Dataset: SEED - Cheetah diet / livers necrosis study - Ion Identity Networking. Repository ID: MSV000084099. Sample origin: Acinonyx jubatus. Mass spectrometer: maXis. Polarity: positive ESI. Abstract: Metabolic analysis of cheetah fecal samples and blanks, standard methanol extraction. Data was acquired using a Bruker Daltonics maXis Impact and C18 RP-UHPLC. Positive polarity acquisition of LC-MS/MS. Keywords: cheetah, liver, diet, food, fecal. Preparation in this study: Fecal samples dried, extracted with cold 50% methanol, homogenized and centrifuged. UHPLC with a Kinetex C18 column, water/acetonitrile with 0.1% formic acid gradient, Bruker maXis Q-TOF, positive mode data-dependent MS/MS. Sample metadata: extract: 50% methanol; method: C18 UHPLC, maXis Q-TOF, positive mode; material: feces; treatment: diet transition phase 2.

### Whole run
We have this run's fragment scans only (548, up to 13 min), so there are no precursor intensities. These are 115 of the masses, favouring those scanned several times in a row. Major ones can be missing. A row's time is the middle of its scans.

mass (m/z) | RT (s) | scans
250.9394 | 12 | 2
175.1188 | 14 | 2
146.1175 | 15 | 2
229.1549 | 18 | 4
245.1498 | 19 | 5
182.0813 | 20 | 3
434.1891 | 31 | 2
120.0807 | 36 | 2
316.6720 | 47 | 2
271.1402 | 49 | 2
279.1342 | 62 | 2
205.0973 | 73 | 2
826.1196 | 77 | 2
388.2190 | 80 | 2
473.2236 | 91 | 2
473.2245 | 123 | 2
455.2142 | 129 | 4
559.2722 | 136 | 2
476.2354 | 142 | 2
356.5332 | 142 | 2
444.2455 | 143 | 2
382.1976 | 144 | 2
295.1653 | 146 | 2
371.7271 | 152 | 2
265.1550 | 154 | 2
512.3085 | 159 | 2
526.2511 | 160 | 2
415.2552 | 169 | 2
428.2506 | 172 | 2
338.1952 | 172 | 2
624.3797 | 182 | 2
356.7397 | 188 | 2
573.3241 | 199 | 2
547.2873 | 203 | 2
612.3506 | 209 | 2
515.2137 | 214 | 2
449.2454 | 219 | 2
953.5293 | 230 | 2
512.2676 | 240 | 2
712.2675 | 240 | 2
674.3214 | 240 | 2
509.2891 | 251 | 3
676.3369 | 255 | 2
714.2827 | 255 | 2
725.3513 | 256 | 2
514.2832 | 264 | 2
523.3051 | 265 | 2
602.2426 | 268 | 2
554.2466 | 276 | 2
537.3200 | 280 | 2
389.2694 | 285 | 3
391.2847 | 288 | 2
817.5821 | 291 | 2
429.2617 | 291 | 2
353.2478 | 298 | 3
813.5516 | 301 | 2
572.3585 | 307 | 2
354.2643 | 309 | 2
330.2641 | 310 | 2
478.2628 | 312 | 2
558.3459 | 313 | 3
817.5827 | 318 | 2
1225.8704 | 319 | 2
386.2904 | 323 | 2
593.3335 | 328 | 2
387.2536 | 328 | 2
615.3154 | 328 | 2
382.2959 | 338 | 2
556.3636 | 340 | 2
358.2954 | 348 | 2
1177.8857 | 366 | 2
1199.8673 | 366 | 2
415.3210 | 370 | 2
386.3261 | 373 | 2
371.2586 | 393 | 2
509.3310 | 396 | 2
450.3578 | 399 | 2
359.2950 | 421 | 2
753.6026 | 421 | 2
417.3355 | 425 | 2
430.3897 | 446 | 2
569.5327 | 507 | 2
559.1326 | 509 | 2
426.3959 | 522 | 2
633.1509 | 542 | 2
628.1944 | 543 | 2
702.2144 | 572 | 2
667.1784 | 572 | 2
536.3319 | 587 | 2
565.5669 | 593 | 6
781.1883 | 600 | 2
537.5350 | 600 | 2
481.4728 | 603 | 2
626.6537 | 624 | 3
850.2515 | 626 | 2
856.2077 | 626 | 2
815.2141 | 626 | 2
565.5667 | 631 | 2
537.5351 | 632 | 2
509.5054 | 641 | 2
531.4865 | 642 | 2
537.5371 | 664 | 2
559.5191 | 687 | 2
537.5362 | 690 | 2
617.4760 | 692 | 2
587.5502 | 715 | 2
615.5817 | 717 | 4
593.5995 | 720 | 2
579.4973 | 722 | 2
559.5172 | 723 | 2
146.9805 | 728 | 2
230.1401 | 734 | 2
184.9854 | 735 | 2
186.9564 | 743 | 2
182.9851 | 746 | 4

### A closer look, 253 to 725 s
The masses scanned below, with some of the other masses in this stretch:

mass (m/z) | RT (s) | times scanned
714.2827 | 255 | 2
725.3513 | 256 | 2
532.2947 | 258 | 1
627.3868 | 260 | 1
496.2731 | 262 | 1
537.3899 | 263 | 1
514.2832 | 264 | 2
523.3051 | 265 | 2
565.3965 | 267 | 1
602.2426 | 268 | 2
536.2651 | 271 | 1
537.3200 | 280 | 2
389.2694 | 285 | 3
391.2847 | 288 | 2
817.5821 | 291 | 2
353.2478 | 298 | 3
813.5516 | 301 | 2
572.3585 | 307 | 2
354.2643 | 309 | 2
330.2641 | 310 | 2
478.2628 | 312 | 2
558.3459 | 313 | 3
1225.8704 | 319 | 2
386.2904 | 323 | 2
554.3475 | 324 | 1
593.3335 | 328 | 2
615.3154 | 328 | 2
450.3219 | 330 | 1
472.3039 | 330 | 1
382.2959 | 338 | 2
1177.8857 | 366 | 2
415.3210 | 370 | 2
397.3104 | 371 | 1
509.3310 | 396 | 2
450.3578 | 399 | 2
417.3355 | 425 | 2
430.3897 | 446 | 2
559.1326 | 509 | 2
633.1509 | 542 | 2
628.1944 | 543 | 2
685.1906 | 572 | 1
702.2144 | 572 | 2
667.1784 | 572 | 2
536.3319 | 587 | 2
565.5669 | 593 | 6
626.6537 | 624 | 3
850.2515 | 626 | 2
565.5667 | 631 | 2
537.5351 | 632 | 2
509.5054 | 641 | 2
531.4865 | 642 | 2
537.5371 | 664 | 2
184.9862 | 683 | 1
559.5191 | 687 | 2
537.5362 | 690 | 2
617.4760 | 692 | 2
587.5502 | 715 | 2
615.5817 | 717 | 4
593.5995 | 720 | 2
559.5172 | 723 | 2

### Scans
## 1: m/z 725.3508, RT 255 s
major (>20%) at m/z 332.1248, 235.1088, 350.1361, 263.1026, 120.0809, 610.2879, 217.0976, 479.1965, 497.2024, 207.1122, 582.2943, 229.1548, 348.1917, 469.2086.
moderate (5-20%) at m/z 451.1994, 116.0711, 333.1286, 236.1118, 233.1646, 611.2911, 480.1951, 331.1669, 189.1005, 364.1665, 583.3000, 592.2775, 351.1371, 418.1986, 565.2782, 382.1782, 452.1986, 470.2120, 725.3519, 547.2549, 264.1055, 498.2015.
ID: C36H49N6O10+; most likely C36H48N6O10 as [M+H]+. No structure assigned.
Peak formulas, by exact mass: 725.3519: C36H49N6O10+ (precursor) | 610.2879: C31H40N5O8+ | 592.2775: C31H38N5O7+ | 497.2024: C25H29N4O7+ | 480.1951: C20H28N6O8+• | 452.1986: C16H30N5O10+ | 348.1917: C18H26N3O4+ | 332.1248: C16H18N3O5+ | 331.1669: C19H19N6+ | 263.1026: C13H15N2O4+ | 235.1088: C12H15N2O3+ | 233.1646: C14H21N2O+ | 229.1548: C11H21N2O3+ | 217.0976: C12H13N2O2+ | 207.1122: C11H15N2O2+ | 120.0809: C8H10N+ | 116.0711: C5H10NO2+

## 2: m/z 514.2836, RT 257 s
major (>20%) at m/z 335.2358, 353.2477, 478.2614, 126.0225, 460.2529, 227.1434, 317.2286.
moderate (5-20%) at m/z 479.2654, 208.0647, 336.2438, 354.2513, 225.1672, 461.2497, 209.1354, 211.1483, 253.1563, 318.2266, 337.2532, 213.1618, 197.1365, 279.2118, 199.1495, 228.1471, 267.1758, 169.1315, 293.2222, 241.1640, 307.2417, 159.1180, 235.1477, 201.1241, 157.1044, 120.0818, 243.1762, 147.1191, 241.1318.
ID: [M+H]+ of C26H43NO7S; best candidate, uncertain: 7-oxo-taurodeoxycholate, CC(CCC(=O)NCCS(=O)(=O)O)C1CCC2C3C(=O)CC4CC(O)CCC4(C)C3CC(O)C12C.
Chance of each structure for C26H43NO7S [M+H]+: 69% 7-oxo-taurodeoxycholate, CC(CCC(=O)NCCS(=O)(=O)O)C1CCC2C3C(=O)CC4CC(O)CCC4(C)C3CC(O)C12C | 31% not listed
Peak formulas, by exact mass: 478.2614: C26H40NO5S+ (2 H2O lost) | 460.2529: C26H38NO4S+ (3 H2O lost) | 353.2477: C24H33O2+ | 337.2532: C24H33O+ | 336.2438: C24H32O+• | 335.2358: C24H31O+ | 318.2266: C16H32NO5+ | 307.2417: C23H31+ | 279.2118: C21H27+ | 235.1477: C18H19+ | 227.1434: C16H19O+ | 225.1672: C14H25S+ | 211.1483: C16H19+ | 209.1354: C13H21S+ | 208.0647: C7H14NO4S+ | 197.1365: C12H21S+ | 157.1044: C9H17S+ | 126.0225: C2H8NO3S+ | 120.0818: C8H10N+

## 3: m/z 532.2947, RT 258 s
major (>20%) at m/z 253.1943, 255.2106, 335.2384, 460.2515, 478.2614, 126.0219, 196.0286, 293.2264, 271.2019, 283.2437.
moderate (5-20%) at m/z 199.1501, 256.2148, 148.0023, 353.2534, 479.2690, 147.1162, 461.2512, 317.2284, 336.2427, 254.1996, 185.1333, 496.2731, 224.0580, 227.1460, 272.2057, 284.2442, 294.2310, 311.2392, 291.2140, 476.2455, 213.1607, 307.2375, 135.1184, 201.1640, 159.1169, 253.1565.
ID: C26H46NO8S+; most likely C26H45NO8S as [M+H]+. No structure assigned.
Peak formulas, by exact mass: 496.2731: C26H42NO6S+ (2 H2O lost) | 479.2690: C23H43O8S+ (C3H3N lost) | 478.2614: C26H40NO5S+ (3 H2O lost) | 460.2515: C26H38NO4S+ | 353.2534: C17H37O7+ | 291.2140: C19H31S+ | 255.2106: C19H27+ | 253.1943: C19H25+ | 227.1460: C13H23OS+ | 224.0580: C7H14NO5S+ | 201.1640: C15H21+ | 185.1333: C14H17+ | 159.1169: C12H15+ | 147.1162: C11H15+ | 126.0219: C2H8NO3S+

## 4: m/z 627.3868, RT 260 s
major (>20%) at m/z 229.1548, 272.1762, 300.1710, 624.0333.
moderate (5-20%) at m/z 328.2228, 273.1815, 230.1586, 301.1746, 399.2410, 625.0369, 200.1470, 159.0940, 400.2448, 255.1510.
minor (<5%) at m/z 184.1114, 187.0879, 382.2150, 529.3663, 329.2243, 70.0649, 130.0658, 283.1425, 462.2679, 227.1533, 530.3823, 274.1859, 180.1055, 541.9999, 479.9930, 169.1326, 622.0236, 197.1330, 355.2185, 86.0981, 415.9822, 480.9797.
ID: C33H51N6O6+; most likely C33H50N6O6 as [M+H]+. No structure assigned. Class: Polypeptides.
Peak formulas, by exact mass: 400.2448: C19H34N3O6+ | 399.2410: C24H33NO4+• | 328.2228: C16H30N3O4+ | 300.1710: C17H22N3O2+ | 272.1762: C16H22N3O+ | 229.1548: C11H21N2O3+ | 184.1114: C13H14N+

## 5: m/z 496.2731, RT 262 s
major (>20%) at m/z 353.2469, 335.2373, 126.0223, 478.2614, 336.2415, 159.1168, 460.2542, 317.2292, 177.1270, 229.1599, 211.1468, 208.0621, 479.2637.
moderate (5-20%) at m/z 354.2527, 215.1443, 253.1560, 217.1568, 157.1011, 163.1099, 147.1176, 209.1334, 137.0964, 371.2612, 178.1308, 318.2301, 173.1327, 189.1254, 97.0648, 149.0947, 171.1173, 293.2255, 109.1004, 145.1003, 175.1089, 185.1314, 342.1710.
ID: Elutes with scan 2, and together they fit one molecule, C26H43NO7S, as [M+H]+ there and [M+H-H2O]+ here. So this ion is probably C26H42NO6S+.
Chance of each structure for C26H41NO6S [M+H]+: 10% CC(CCC(=O)NCCS(=O)(=O)O)C1CCC2C3CCC4CC(=O)CCC4(C)C3=CC(O)C12C (in silico) | 4% CC(CCC(=O)NCCS(=O)(=O)O)C1CCC2C3C(=O)C=C4CC(O)CCC4(C)C3CCC12C (in silico) | 4% CC(CCC(=O)NCCS(=O)(=O)O)C1CCC2C3=C(C(=O)CC21C)C1(C)CCC(O)CC1CC3 (in silico) | 82% not listed
Peak formulas, by exact mass: 478.2614: C26H40NO5S+ (H2O lost) | 371.2612: C21H39O3S+ | 353.2469: C24H33O2+ | 335.2373: C24H31O+ | 317.2292: C21H33S+ | 293.2255: C22H29+ | 209.1334: C16H17+ | 177.1270: C12H17O+ | 173.1327: C13H17+ | 171.1173: C13H15+ | 159.1168: C12H15+ | 157.1011: C12H13+ | 147.1176: C11H15+ | 145.1003: C11H13+ | 137.0964: C9H13O+ | 126.0223: C2H8NO3S+ | 109.1004: C8H13+ | 97.0648: C6H9O+

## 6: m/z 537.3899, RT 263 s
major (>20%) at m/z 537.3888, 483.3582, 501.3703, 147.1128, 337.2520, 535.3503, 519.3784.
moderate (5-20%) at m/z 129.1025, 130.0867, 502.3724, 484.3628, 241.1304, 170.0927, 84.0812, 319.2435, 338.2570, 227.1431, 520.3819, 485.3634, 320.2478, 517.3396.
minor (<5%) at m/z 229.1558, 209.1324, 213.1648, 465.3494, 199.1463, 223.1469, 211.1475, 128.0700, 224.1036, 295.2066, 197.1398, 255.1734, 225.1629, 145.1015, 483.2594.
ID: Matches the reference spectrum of Lys-CA. Formula C30H52N2O6, ion [M+H]+, structure CC(CCC(=O)NC(CCCCN)C(=O)O)C1CCC2C3C(O)CC4CC(O)CCC4(C)C3CC(O)C12C.
Peak formulas, by exact mass: 537.3888: C30H53N2O6+ (precursor) | 519.3784: C30H51N2O5+ (H2O lost) | 501.3703: C30H49N2O4+ (2 H2O lost) | 483.3582: C30H47N2O3+ (3 H2O lost) | 465.3494: C30H45N2O2+ | 295.2066: C21H27O+ | 227.1431: C16H19O+ | 225.1629: C17H21+ | 213.1648: C16H21+ | 211.1475: C16H19+ | 209.1324: C16H17+ | 147.1128: C6H15N2O2+ | 145.1015: C11H13+ | 130.0867: C6H12NO2+ | 129.1025: C6H13N2O+ | 128.0700: C6H10NO2+ | 84.0812: C5H10N+

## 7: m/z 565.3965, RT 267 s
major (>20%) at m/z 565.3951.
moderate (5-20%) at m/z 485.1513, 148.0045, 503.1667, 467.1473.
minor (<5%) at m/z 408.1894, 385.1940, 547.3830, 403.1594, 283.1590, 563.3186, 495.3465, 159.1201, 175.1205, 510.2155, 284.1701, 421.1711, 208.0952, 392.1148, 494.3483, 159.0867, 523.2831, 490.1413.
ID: Best ion formula, uncertain: C30H53N4O6+. A better scan would help confirm this.

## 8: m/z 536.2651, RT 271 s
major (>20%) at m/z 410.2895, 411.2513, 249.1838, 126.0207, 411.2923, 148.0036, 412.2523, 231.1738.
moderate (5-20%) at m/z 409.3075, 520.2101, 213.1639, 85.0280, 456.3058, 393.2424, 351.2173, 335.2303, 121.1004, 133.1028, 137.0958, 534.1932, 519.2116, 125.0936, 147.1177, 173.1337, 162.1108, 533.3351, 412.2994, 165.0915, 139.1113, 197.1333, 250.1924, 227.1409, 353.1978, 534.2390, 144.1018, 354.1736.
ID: C26H43NNaO7S+; most likely C26H43NO7S as [M+Na]+. No structure assigned. Class: Steroids and steroid derivatives.
Chance of each structure for C26H43NO7S [M+Na]+: 23% 7-oxo-taurodeoxycholate, CC(CCC(=O)NCCS(=O)(=O)O)C1CCC2C3C(=O)CC4CC(O)CCC4(C)C3CC(O)C12C | 77% not listed
Peak formulas, by exact mass: 411.2513: C24H36NaO4+ | 410.2895: C23H40NO5+ | 393.2424: C21H38NaO3S+ | 354.1736: C18H28NO4S+ | 351.2173: C20H31O5+ | 231.1738: C16H23O+ | 227.1409: C14H20NaO+ | 213.1639: C16H21+ | 165.0915: C10H13O2+ | 147.1177: C11H15+ | 144.1018: C7H14NO2+ | 139.1113: C9H15O+ | 137.0958: C9H13O+ | 125.0936: C6H14NaO+ | 121.1004: C9H13+ | 85.0280: C4H5O2+

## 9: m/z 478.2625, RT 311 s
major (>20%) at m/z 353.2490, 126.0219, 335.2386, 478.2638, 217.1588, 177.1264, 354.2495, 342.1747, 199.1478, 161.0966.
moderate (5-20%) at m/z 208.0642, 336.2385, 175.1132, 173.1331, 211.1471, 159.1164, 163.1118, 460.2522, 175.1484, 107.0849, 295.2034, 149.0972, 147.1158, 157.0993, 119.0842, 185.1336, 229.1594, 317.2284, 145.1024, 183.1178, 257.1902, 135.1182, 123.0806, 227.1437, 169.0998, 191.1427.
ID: C26H40NO5S+; most likely C26H39NO5S as [M+H]+. No structure assigned.

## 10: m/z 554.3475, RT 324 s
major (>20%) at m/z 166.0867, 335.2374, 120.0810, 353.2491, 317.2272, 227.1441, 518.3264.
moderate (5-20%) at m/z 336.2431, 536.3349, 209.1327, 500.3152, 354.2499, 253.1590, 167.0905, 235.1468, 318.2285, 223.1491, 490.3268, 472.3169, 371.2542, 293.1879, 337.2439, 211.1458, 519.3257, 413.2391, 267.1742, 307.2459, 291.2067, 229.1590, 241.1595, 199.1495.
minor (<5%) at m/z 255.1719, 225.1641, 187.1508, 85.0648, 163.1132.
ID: C33H48NO6+; most likely C33H47NO6 as [M+H]+. No structure assigned.
Chance of each structure for C33H47NO6 [M+H]+: 20% CC(CCC(=O)NC(Cc1ccccc1)C(=O)O)C1CCC2C3C(=O)CC4CC(O)CCC4(C)C3CC(O)C12C (in silico) | 80% not listed
Peak formulas, by exact mass: 518.3264: C33H44NO4+ (2 H2O lost) | 500.3152: C33H42NO3+ (3 H2O lost) | 335.2374: C24H31O+ | 317.2272: C24H29+ | 267.1742: C19H23O+ | 253.1590: C18H21O+ | 241.1595: C17H21O+ | 229.1590: C16H21O+ | 227.1441: C16H19O+ | 225.1641: C17H21+ | 223.1491: C17H19+ | 209.1327: C16H17+ | 166.0867: C9H12NO2+ | 120.0810: C8H10N+ | 85.0648: C5H9O+

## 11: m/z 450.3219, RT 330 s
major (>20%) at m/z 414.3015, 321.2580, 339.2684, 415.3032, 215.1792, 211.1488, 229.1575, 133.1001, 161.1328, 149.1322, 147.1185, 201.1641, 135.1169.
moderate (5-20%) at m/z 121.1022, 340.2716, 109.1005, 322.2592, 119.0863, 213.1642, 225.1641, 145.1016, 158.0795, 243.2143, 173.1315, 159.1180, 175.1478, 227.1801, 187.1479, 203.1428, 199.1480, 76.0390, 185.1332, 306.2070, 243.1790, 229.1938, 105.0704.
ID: Neutral formula C26H43NO5 ([M+H]+); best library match glycodeoxycholic acid, SMILES CC(CCC(=O)NCC(=O)O)C1CCC2C3CCC4CC(O)CCC4(C)C3CC(O)C12C. Stereochemistry is not determined.
Peak formulas, by exact mass: 414.3015: C26H40NO3+ (2 H2O lost) | 339.2684: C24H35O+ | 321.2580: C24H33+ | 227.1801: C17H23+ | 225.1641: C17H21+ | 215.1792: C16H23+ | 213.1642: C16H21+ | 211.1488: C16H19+ | 203.1428: C14H19O+ | 201.1641: C15H21+ | 199.1480: C15H19+ | 187.1479: C14H19+ | 185.1332: C14H17+ | 175.1478: C13H19+ | 161.1328: C12H17+ | 149.1322: C11H17+ | 145.1016: C11H13+ | 135.1169: C10H15+ | 121.1022: C9H13+ | 119.0863: C9H11+ | 109.1005: C8H13+

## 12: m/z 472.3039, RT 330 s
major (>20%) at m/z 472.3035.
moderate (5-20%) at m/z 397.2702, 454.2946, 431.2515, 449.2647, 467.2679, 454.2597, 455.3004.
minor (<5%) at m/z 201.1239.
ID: Comes out with scan 11, and together they fit one molecule, C26H43NO5, as [M+H]+ there and [M+Na]+ here. [M+Na]+ of C26H43NO5; a weak lead is glycodeoxycholic acid, CC(CCC(=O)NCC(=O)O)C1CCC2C3CCC4CC(O)CCC4(C)C3CC(O)C12C or something close to it.

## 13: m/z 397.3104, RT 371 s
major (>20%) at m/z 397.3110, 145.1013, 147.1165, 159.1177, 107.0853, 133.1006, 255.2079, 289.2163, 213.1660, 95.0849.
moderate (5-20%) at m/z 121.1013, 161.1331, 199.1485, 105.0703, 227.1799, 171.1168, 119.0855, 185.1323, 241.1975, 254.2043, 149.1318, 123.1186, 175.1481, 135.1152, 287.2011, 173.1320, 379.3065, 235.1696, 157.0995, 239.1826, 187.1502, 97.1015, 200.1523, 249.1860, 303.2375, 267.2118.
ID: Ion formula C27H41O2+; adduct and structure open.
Peak formulas, by exact mass: 397.3110: C27H41O2+ (precursor) | 289.2163: C19H29O2+ | 287.2011: C19H27O2+ | 267.2118: C20H27+ | 235.1696: C15H23O2+ | 227.1799: C17H23+ | 199.1485: C15H19+ | 185.1323: C14H17+ | 175.1481: C13H19+ | 173.1320: C13H17+ | 171.1168: C13H15+ | 161.1331: C12H17+ | 159.1177: C12H15+ | 149.1318: C11H17+ | 147.1165: C11H15+ | 145.1013: C11H13+ | 133.1006: C10H13+ | 121.1013: C9H13+ | 119.0855: C9H11+ | 107.0853: C8H11+ | 105.0703: C8H9+ | 97.1015: C7H13+ | 95.0849: C7H11+

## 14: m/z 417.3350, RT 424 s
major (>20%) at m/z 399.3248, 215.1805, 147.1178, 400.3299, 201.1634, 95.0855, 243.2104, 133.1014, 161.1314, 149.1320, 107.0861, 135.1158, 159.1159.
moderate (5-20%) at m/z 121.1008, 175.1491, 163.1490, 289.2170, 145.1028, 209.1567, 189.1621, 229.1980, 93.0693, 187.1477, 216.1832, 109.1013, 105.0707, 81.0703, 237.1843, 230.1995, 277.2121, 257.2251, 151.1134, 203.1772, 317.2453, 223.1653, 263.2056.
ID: Ion formula C27H45O3+; adduct and structure open.
Peak formulas, by exact mass: 399.3248: C27H43O2+ (H2O lost) | 289.2170: C19H29O2+ | 243.2104: C18H27+ | 237.1843: C15H25O2+ | 201.1634: C15H21+ | 187.1477: C14H19+ | 175.1491: C13H19+ | 163.1490: C12H19+ | 159.1159: C12H15+ | 149.1320: C11H17+ | 147.1178: C11H15+ | 133.1014: C10H13+ | 121.1008: C9H13+ | 109.1013: C8H13+ | 107.0861: C8H11+ | 105.0707: C8H9+ | 95.0855: C7H11+ | 93.0693: C7H9+ | 81.0703: C6H9+

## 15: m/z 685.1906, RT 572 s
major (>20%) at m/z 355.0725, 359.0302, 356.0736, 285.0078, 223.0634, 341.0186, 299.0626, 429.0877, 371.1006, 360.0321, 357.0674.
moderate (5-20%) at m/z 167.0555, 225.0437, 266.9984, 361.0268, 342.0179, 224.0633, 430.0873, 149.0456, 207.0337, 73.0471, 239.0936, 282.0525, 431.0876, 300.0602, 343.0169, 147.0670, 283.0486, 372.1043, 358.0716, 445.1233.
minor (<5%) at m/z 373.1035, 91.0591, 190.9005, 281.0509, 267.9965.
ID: Likely siloxane background ion.

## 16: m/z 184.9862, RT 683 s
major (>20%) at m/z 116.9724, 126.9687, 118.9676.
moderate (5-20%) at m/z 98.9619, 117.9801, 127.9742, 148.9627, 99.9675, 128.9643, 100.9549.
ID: Likely inorganic or metal-containing ion.

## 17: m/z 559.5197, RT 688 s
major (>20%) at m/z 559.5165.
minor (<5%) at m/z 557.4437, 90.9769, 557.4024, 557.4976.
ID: Likely inorganic or metal-containing ion. A better scan would help confirm this.

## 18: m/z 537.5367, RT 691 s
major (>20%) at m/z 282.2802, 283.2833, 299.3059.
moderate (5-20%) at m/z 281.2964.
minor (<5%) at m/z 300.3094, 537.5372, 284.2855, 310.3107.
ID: [M+H]+ of C34H68N2O2; a weak lead is N-[2-(hexadecanoylamino)ethyl]hexadecanamide, CCCCCCCCCCCCCCCC(=O)NCCNC(=O)CCCCCCCCCCCCCCC or something close to it.
Peak formulas, by exact mass: 537.5372: C34H69N2O2+ (precursor) | 299.3059: C18H39N2O+ | 282.2802: C18H36NO+

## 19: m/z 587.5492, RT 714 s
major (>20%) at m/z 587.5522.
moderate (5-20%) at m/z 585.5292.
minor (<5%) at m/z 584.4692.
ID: Likely inorganic or metal-containing ion. A better scan would help confirm this.

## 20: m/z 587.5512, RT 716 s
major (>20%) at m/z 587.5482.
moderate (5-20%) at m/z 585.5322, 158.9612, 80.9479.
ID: Likely inorganic or metal-containing ion. A better scan would help confirm this.

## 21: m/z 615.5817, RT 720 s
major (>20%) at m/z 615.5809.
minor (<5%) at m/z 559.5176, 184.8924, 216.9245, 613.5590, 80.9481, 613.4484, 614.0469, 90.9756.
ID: Ion formula C38H76N2NaO2+; adduct and structure open. Another ion of the same compound would help confirm this.

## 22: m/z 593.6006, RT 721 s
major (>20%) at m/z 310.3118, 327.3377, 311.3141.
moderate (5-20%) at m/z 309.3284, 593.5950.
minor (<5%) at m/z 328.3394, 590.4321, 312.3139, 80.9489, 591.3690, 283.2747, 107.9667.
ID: Ion formula C38H77N2O2+; adduct and structure open.

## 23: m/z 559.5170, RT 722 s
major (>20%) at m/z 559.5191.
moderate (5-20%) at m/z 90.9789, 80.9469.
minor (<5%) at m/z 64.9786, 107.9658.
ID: Likely inorganic or metal-containing ion.

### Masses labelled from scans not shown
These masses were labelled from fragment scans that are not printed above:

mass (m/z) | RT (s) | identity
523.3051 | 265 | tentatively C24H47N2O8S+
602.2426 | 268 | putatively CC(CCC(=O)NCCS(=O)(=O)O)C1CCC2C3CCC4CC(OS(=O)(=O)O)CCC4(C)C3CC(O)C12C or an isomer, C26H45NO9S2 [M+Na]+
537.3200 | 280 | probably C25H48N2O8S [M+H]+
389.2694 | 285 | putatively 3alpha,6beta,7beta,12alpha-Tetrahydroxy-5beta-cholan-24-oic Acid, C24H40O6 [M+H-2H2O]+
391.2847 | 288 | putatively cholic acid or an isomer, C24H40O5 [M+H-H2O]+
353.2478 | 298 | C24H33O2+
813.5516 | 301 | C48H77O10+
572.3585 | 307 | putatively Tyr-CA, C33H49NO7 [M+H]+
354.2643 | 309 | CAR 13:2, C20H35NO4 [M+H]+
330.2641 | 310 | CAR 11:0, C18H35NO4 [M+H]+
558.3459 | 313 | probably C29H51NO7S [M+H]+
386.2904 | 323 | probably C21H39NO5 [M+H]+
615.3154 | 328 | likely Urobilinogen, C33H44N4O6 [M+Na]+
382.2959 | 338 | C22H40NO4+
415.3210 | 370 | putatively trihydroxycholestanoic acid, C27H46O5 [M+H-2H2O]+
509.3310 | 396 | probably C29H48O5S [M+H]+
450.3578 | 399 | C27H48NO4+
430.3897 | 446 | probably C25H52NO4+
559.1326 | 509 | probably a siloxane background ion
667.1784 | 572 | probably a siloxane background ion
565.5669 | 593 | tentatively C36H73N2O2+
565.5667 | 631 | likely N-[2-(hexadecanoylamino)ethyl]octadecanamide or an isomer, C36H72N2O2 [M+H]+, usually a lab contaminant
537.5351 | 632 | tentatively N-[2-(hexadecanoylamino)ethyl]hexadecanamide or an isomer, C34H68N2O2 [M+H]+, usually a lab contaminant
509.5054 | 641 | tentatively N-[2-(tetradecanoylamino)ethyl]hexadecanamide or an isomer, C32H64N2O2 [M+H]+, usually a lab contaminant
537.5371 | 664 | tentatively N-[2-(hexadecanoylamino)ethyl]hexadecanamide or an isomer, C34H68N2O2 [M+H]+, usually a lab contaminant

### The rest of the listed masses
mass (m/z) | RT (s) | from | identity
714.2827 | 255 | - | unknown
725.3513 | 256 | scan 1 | probably C36H48N6O10 [M+H]+
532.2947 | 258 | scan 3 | probably C26H45NO8S [M+H]+
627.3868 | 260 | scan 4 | probably C33H50N6O6 [M+H]+
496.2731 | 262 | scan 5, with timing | probably [M+H-H2O]+ of the molecule that gives 514.2832 (tentatively 7-oxo-taurodeoxycholate)
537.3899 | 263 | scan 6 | putatively Lys-CA, C30H52N2O6 [M+H]+
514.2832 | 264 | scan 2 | tentatively 7-oxo-taurodeoxycholate, C26H43NO7S [M+H]+
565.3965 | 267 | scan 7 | tentatively C30H53N4O6+
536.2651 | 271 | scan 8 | probably C26H43NO7S [M+Na]+
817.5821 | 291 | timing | probably [2M+H]+ of the molecule that gives 391.2847 (putatively cholic acid or an isomer)
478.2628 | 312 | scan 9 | probably C26H39NO5S [M+H]+
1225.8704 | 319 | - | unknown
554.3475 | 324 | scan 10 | probably C33H47NO6 [M+H]+
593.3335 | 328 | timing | probably [M+H]+ of the molecule that gives 615.3154 (likely Urobilinogen)
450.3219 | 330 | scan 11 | putatively glycodeoxycholic acid, C26H43NO5 [M+H]+
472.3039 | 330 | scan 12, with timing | probably [M+Na]+ of the molecule that gives 450.3219 (putatively glycodeoxycholic acid)
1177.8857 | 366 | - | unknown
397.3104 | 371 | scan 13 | C27H41O2+
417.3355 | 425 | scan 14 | C27H45O3+
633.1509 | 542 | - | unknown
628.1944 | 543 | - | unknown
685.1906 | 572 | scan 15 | probably a siloxane background ion
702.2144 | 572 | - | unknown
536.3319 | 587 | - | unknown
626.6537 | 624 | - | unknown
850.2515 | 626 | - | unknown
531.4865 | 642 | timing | probably [M+Na]+ of the molecule that gives 509.5054 (C32H64N2O2), usually a lab contaminant
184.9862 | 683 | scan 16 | probably an inorganic or metal-containing ion
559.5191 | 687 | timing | probably [M+Na]+ of the molecule that gives 537.5362 (tentatively N-[2-(hexadecanoylamino)ethyl]hexadecanamide or an isomer), usually a lab contaminant
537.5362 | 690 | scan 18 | tentatively N-[2-(hexadecanoylamino)ethyl]hexadecanamide or an isomer, C34H68N2O2 [M+H]+, usually a lab contaminant
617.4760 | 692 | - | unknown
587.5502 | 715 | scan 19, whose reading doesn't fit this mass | unknown
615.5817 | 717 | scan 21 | probably C38H76N2NaO2+
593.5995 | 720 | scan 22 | probably C38H77N2O2+
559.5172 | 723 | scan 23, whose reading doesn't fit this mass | unknown

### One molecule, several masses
- At 264 s, 2 masses probably come from one molecule, tentatively 7-oxo-taurodeoxycholate (C26H43NO7S): 514.2832 [M+H]+ and 496.2731 [M+H-H2O]+.
- At 288 s, 2 masses probably come from one molecule, putatively cholic acid or an isomer (C24H40O5): 391.2847 [M+H-H2O]+ and 817.5821 [2M+H]+.
- At 328 s, 2 masses probably come from one molecule, likely Urobilinogen (C33H44N4O6): 615.3154 [M+Na]+ and 593.3335 [M+H]+.
- At 330 s, 2 masses probably come from one molecule, putatively glycodeoxycholic acid (C26H43NO5): 450.3219 [M+H]+ and 472.3039 [M+Na]+.
- At 641 s, 2 masses probably come from one molecule, tentatively N-[2-(tetradecanoylamino)ethyl]hexadecanamide or an isomer (C32H64N2O2), usually a lab contaminant: 509.5054 [M+H]+ and 531.4865 [M+Na]+.
- At 690 s, 2 masses probably come from one molecule, tentatively N-[2-(hexadecanoylamino)ethyl]hexadecanamide or an isomer (C34H68N2O2), usually a lab contaminant: 537.5362 [M+H]+ and 559.5191 [M+Na]+.